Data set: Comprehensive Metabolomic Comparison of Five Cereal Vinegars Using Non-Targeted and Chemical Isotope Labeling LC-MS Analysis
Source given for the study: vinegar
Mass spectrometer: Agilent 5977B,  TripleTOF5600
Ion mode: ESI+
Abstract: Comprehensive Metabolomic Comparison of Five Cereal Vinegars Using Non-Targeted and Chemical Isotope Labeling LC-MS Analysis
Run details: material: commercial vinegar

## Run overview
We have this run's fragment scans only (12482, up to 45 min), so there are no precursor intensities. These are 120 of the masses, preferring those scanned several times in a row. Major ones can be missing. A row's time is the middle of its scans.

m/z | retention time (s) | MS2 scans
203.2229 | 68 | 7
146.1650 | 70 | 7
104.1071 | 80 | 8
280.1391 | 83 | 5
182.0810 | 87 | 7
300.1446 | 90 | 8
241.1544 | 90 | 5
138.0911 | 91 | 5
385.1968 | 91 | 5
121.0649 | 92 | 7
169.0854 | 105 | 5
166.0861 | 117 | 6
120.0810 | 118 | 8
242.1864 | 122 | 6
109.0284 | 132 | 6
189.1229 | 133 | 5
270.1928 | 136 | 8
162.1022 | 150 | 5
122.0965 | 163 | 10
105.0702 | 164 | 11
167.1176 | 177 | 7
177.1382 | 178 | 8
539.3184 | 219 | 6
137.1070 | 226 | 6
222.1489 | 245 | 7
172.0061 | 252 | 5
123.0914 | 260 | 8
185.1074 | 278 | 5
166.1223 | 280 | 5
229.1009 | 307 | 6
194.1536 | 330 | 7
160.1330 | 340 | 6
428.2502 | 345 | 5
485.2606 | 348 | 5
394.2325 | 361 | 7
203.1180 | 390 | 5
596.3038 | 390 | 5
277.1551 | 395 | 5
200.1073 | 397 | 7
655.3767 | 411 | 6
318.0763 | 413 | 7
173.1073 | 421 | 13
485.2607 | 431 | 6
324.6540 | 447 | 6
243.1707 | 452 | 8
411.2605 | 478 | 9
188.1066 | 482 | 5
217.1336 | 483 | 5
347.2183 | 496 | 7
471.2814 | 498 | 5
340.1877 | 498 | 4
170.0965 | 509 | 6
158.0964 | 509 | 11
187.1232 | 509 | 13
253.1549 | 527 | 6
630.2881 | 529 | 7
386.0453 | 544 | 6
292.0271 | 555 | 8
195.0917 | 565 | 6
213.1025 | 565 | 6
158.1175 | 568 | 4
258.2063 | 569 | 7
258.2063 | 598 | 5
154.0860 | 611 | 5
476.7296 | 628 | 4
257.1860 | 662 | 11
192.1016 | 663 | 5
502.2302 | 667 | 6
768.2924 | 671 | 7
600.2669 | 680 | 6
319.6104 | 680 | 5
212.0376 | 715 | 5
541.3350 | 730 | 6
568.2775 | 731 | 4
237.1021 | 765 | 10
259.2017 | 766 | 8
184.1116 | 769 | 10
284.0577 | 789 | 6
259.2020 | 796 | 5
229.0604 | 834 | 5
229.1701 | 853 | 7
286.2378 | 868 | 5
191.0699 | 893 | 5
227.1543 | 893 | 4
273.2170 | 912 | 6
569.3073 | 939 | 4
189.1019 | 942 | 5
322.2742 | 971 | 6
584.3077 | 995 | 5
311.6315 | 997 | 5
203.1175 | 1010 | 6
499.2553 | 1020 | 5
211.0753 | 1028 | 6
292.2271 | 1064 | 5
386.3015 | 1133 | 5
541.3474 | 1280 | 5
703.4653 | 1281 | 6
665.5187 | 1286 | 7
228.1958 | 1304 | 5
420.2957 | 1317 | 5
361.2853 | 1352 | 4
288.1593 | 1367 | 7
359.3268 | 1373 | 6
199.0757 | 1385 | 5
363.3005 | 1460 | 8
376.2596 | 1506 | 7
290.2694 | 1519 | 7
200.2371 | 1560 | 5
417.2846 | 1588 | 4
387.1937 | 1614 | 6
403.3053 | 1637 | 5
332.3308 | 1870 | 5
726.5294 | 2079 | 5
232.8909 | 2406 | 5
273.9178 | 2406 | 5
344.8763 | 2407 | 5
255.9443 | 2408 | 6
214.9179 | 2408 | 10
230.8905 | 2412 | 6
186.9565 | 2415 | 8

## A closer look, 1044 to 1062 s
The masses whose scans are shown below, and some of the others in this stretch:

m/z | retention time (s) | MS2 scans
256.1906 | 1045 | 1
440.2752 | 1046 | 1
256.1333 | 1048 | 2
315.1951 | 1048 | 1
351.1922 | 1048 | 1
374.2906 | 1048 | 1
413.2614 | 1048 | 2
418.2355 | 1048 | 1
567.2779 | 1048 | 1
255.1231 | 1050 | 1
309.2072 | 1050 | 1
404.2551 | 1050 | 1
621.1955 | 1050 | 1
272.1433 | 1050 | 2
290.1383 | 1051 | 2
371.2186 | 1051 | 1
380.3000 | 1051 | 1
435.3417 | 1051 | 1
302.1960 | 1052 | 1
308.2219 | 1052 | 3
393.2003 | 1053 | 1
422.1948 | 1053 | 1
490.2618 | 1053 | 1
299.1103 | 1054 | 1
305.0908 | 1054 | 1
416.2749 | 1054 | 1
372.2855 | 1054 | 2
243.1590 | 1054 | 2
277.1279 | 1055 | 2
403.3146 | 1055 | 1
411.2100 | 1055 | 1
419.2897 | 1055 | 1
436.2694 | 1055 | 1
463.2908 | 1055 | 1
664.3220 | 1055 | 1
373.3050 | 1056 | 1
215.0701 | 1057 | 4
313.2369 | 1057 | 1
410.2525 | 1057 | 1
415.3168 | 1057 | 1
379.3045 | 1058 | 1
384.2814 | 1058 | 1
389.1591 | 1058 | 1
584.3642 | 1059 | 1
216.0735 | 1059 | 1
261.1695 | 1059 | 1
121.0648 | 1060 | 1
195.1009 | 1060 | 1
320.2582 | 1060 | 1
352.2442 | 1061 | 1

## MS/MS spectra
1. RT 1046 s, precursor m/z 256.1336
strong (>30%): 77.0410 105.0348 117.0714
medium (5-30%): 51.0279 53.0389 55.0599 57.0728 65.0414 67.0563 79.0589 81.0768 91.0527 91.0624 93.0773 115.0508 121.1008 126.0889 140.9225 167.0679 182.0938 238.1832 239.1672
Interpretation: The ion is C16H18NO2+. This scan alone may not settle the call. Much of the strong signal is not assigned to this ion.

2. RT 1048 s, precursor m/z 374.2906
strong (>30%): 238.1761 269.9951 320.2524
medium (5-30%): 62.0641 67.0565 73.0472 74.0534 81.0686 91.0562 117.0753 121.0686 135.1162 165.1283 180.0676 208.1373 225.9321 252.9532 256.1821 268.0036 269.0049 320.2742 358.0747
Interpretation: Best ion formula, uncertain: C20H40NO5+. The call may need more than this one scan. Much of the strong signal is not assigned to this ion.

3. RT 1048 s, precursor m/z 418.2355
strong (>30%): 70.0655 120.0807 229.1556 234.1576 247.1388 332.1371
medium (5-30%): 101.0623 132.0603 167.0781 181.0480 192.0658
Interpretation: Small ions: 120.0807 C8H10N+, 70.0655 C4H8N+.

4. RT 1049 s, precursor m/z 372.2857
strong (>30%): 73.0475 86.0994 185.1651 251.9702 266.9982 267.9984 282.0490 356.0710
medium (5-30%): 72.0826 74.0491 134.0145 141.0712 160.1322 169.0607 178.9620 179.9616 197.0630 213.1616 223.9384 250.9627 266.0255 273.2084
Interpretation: C19H38N3O4+; most likely C19H37N3O4 as [M+H]+. No structure assigned. Much of the strong signal is not assigned to this ion.

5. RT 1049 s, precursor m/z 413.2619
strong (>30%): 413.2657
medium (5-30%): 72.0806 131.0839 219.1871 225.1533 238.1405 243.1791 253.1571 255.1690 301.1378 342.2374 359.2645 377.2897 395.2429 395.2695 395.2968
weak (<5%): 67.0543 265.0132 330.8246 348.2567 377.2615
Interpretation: Small ions: 72.0806 C4H10N+, 67.0543 C5H7+.

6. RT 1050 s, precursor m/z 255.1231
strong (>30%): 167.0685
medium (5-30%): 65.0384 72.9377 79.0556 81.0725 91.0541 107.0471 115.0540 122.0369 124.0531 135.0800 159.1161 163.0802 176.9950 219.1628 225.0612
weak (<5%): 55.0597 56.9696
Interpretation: C13H19O5+; most likely C13H18O5 as [M+H]+. No structure assigned. Much of the strong signal is not assigned to this ion.

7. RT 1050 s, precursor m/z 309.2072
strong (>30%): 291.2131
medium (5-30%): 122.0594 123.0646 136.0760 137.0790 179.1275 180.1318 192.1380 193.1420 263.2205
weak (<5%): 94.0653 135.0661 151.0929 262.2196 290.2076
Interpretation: Best ion formula, uncertain: C18H29O4+. Another ion of the same compound would help confirm this. Much of the strong signal is not assigned to this ion.

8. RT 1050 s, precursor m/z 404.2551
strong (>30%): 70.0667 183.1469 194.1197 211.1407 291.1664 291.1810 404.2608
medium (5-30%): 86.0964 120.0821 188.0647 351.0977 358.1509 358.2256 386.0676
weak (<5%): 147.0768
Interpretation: Small ions: 120.0821 C8H10N+, 86.0964 C5H12N+.

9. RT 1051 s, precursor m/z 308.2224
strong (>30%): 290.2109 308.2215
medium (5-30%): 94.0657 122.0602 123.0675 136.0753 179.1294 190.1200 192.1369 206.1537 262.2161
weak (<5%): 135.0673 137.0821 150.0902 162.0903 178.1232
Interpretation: C18H30NO3+; most likely C18H29NO3 as [M+H]+. No structure assigned. Confidence 1.00. Class: Pyridines and derivatives.
Peak assignments:
- 94.0657 = C6H8N+
- 122.0602 = C7H8NO+ (loss of C11H22O2)
- 136.0753 = C8H10NO+ (loss of C10H20O2)
- 178.1232 = C11H16NO+ (loss of C7H14O2)
- 206.1537 = C13H20NO+ (loss of C5H10O2)
- 262.2161 = C17H28NO+ (loss of CH2O2)
- 290.2109 = C18H28NO2+ (loss of H2O)
- 308.2215 = precursor

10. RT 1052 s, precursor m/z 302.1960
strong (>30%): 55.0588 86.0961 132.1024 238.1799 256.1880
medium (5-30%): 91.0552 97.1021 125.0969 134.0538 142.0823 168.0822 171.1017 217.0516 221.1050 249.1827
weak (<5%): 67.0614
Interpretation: C15H28NO5+; most likely C15H27NO5 as [M+H]+. No structure assigned. Confidence 0.96. Class: Carboxylic acids and derivatives.
Peak assignments:
- 86.0961 = C5H12N+
- 91.0552 = C7H7+
- 97.1021 = C7H13+
- 125.0969 = C8H13O+ (loss of C7H15NO4)
- 132.1024 = C6H14NO2+ (loss of C9H14O3)
- 171.1017 = C9H15O3+ (loss of C6H13NO2)
- 238.1799 = C14H24NO2+ (loss of CH2O2 + H2O)
Possible structures for C15H27NO5 [M+H]+ (probability):
- 9-[[(1S)-1-carboxy-3-methylbutyl]amino]-9-oxononanoic acid, CC(C)CC(NC(=O)CCCCCCCC(=O)O)C(=O)O (in silico): 0.15
- CCC(C)C(NC(=O)CCCCCCCC(=O)O)C(=O)O (in silico): 0.06
- other: 0.79

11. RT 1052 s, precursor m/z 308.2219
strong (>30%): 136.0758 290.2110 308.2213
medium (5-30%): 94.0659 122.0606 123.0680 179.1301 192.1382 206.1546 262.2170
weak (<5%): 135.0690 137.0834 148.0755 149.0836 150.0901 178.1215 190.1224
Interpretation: C18H30NO3+; most likely C18H29NO3 as [M+H]+. No structure assigned. Confidence 1.00. Class: Pyridines and derivatives.
Peak assignments:
- 94.0659 = C6H8N+
- 122.0606 = C7H8NO+ (loss of C11H22O2)
- 123.0680 = C7H9NO+•
- 136.0758 = C8H10NO+ (loss of C10H20O2)
- 179.1301 = C11H17NO+•
- 192.1382 = C12H18NO+ (loss of C6H12O2)
- 206.1546 = C13H20NO+ (loss of C5H10O2)
- 262.2170 = C17H28NO+ (loss of CH2O2)
- 290.2110 = C18H28NO2+ (loss of H2O)
- 308.2213 = precursor

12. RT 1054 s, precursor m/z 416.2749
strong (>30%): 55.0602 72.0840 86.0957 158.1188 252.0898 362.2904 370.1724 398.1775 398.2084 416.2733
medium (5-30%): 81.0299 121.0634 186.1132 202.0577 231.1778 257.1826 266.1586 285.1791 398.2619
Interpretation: Small ions: 158.1188 C8H16NO2+, 86.0957 C5H12N+.

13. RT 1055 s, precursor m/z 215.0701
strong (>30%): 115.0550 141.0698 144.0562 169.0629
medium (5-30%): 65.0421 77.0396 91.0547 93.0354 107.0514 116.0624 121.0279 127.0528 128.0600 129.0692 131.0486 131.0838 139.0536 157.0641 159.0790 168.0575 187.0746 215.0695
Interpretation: C13H11O3+; most likely C13H10O3 as [M+H]+. No structure assigned. Confidence 0.98.
Peak assignments:
- 77.0396 = C6H5+ (loss of C7H6O3)
- 91.0547 = C7H7+ (loss of C6H4O3)
- 115.0550 = C9H7+ (loss of C4H4O3)
- 116.0624 = C9H8+•
- 121.0279 = C7H5O2+ (loss of C6H6O)
- 129.0692 = C10H9+ (loss of C3H2O3)
- 131.0486 = C9H7O+ (loss of C4H4O2)
- 139.0536 = C11H7+ (loss of C2H4O3)
- 141.0698 = C11H9+ (loss of C2H2O3)
- 168.0575 = C12H8O+•
- 187.0746 = C12H11O2+ (loss of CO)
- 215.0695 = precursor

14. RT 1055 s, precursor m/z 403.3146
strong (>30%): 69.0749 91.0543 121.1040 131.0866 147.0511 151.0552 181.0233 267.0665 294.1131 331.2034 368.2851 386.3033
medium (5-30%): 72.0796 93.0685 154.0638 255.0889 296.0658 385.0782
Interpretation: Small ions: 131.0866 C10H11+, 91.0543 C7H7+.

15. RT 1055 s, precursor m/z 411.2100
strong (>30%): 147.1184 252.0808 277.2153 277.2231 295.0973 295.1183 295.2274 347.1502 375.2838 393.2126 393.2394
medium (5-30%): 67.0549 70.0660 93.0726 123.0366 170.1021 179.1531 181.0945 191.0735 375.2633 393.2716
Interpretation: Small ions: 147.1184 C11H15+, 70.0660 C4H8N+, 67.0549 C5H7+.

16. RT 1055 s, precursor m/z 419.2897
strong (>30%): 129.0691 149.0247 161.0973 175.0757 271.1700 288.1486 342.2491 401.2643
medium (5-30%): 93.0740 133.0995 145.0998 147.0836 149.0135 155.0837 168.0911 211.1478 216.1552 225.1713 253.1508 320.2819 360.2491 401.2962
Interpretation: Best ion formula, uncertain: C24H39N2O4+.

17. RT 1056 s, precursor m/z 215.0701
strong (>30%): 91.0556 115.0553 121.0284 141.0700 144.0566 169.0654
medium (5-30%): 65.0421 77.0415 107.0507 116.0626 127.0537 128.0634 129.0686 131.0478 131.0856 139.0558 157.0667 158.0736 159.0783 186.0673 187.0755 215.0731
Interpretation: C13H11O3+; most likely C13H10O3 as [M+H]+. No structure assigned. Confidence 0.98.
Peak assignments:
- 91.0556 = C7H7+ (loss of C6H4O3)
- 115.0553 = C9H7+ (loss of C4H4O3)
- 116.0626 = C9H8+•
- 121.0284 = C7H5O2+ (loss of C6H6O)
- 127.0537 = C10H7+ (loss of C3H4O3)
- 128.0634 = C10H8+•
- 131.0856 = C10H11+ (loss of C3O3)
- 139.0558 = C11H7+ (loss of C2H4O3)
- 141.0700 = C11H9+ (loss of C2H2O3)
- 144.0566 = C10H8O+•
- 169.0654 = C12H9O+ (loss of CH2O2)
- 187.0755 = C12H11O2+ (loss of CO)
- 215.0731 = precursor

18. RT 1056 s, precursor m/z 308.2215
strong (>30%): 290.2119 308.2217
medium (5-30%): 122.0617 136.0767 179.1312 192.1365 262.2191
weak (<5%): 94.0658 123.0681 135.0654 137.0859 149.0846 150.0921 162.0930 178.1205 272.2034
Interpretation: C18H30NO3+; most likely C18H29NO3 as [M+H]+. No structure assigned. Confidence 0.99. Class: Pyridines and derivatives.
Peak assignments:
- 94.0658 = C6H8N+
- 136.0767 = C8H10NO+ (loss of C10H20O2)
- 150.0921 = C9H12NO+ (loss of C9H18O2)
- 179.1312 = C11H17NO+•
- 262.2191 = C17H28NO+ (loss of CH2O2)
- 272.2034 = C18H26NO+ (loss of 2 H2O)
- 290.2119 = C18H28NO2+ (loss of H2O)
- 308.2217 = precursor

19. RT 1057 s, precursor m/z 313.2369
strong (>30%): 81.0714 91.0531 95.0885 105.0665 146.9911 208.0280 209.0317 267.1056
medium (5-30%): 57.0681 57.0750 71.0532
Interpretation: Best ion formula, uncertain: C18H33O4+. Much of the strong signal is not assigned to this ion.

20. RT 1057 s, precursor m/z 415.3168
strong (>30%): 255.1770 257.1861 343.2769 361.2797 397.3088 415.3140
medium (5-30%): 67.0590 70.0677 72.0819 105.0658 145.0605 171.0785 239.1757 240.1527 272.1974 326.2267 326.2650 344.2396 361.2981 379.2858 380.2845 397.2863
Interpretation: Neutral losses: H2O to 397.3088. Small ions: 145.0605 C5H9N2O3+, 105.0658 C3H9N2O2+, 72.0819 C4H10N+.

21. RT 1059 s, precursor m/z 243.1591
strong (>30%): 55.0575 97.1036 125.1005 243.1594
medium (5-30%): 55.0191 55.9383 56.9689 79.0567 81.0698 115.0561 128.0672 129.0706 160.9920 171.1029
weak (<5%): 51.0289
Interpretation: Best ion formula, uncertain: C13H23O4+. Much of the strong signal is not assigned to this ion.

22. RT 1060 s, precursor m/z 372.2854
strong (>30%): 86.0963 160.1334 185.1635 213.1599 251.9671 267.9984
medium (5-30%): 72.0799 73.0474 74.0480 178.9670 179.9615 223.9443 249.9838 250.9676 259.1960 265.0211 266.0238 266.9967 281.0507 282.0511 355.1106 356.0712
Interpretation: C19H38N3O4+; most likely C19H37N3O4 as [M+H]+. No structure assigned.

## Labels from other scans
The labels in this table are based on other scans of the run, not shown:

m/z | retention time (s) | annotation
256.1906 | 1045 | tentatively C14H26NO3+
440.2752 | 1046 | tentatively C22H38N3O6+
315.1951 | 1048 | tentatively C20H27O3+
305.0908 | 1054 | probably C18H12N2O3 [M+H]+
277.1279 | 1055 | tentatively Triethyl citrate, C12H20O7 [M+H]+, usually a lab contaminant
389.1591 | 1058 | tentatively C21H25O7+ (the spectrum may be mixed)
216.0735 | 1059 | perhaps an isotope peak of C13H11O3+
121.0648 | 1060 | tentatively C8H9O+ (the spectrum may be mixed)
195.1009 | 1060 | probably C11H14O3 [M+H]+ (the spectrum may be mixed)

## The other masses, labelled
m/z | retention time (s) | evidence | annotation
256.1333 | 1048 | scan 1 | probably C16H18NO2+ (the spectrum may be mixed)
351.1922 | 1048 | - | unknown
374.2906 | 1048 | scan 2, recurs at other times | tentatively C20H40NO5+ (the spectrum may be mixed) (perhaps background, or a peak's tail)
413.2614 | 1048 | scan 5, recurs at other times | unknown (perhaps background, or a peak's tail)
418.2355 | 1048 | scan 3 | unknown
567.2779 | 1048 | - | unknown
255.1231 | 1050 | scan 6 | probably C13H18O5 [M+H]+ (the spectrum may be mixed)
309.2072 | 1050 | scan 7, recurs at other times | tentatively C18H29O4+ (the spectrum may be mixed) (perhaps background, or a peak's tail)
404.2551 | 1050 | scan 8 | unknown
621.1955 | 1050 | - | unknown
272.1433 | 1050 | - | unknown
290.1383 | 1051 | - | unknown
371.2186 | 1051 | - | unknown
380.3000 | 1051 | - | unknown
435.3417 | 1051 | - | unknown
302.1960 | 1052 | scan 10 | probably C15H27NO5 [M+H]+
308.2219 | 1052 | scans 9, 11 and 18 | probably C18H29NO3 [M+H]+
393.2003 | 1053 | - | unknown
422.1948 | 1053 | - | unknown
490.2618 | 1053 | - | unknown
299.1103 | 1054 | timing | probably [M+Na]+ of the molecule that gives 277.1279 (tentatively Triethyl citrate), usually a lab contaminant
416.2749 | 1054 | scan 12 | unknown
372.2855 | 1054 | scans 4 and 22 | probably C19H37N3O4 [M+H]+ (the spectrum may be mixed)
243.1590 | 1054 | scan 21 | tentatively C13H23O4+ (the spectrum may be mixed)
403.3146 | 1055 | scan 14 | unknown
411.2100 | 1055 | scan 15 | unknown
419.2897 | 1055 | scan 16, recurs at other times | tentatively C24H39N2O4+ (perhaps background, or a peak's tail)
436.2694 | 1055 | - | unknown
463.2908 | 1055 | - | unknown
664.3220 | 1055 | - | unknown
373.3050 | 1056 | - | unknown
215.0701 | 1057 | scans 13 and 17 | probably C13H10O3 [M+H]+
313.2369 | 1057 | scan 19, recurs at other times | tentatively C18H33O4+ (the spectrum may be mixed) (perhaps background, or a peak's tail)
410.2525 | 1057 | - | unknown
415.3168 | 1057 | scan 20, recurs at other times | unknown (perhaps background, or a peak's tail)
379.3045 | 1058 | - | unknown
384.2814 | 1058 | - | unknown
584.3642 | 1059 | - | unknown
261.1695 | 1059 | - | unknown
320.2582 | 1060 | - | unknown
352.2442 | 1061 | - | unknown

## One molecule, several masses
- At 1055 s, 2 masses probably come from one molecule, tentatively Triethyl citrate (C12H20O7), usually a lab contaminant: 277.1279 [M+H]+ and 299.1103 [M+Na]+.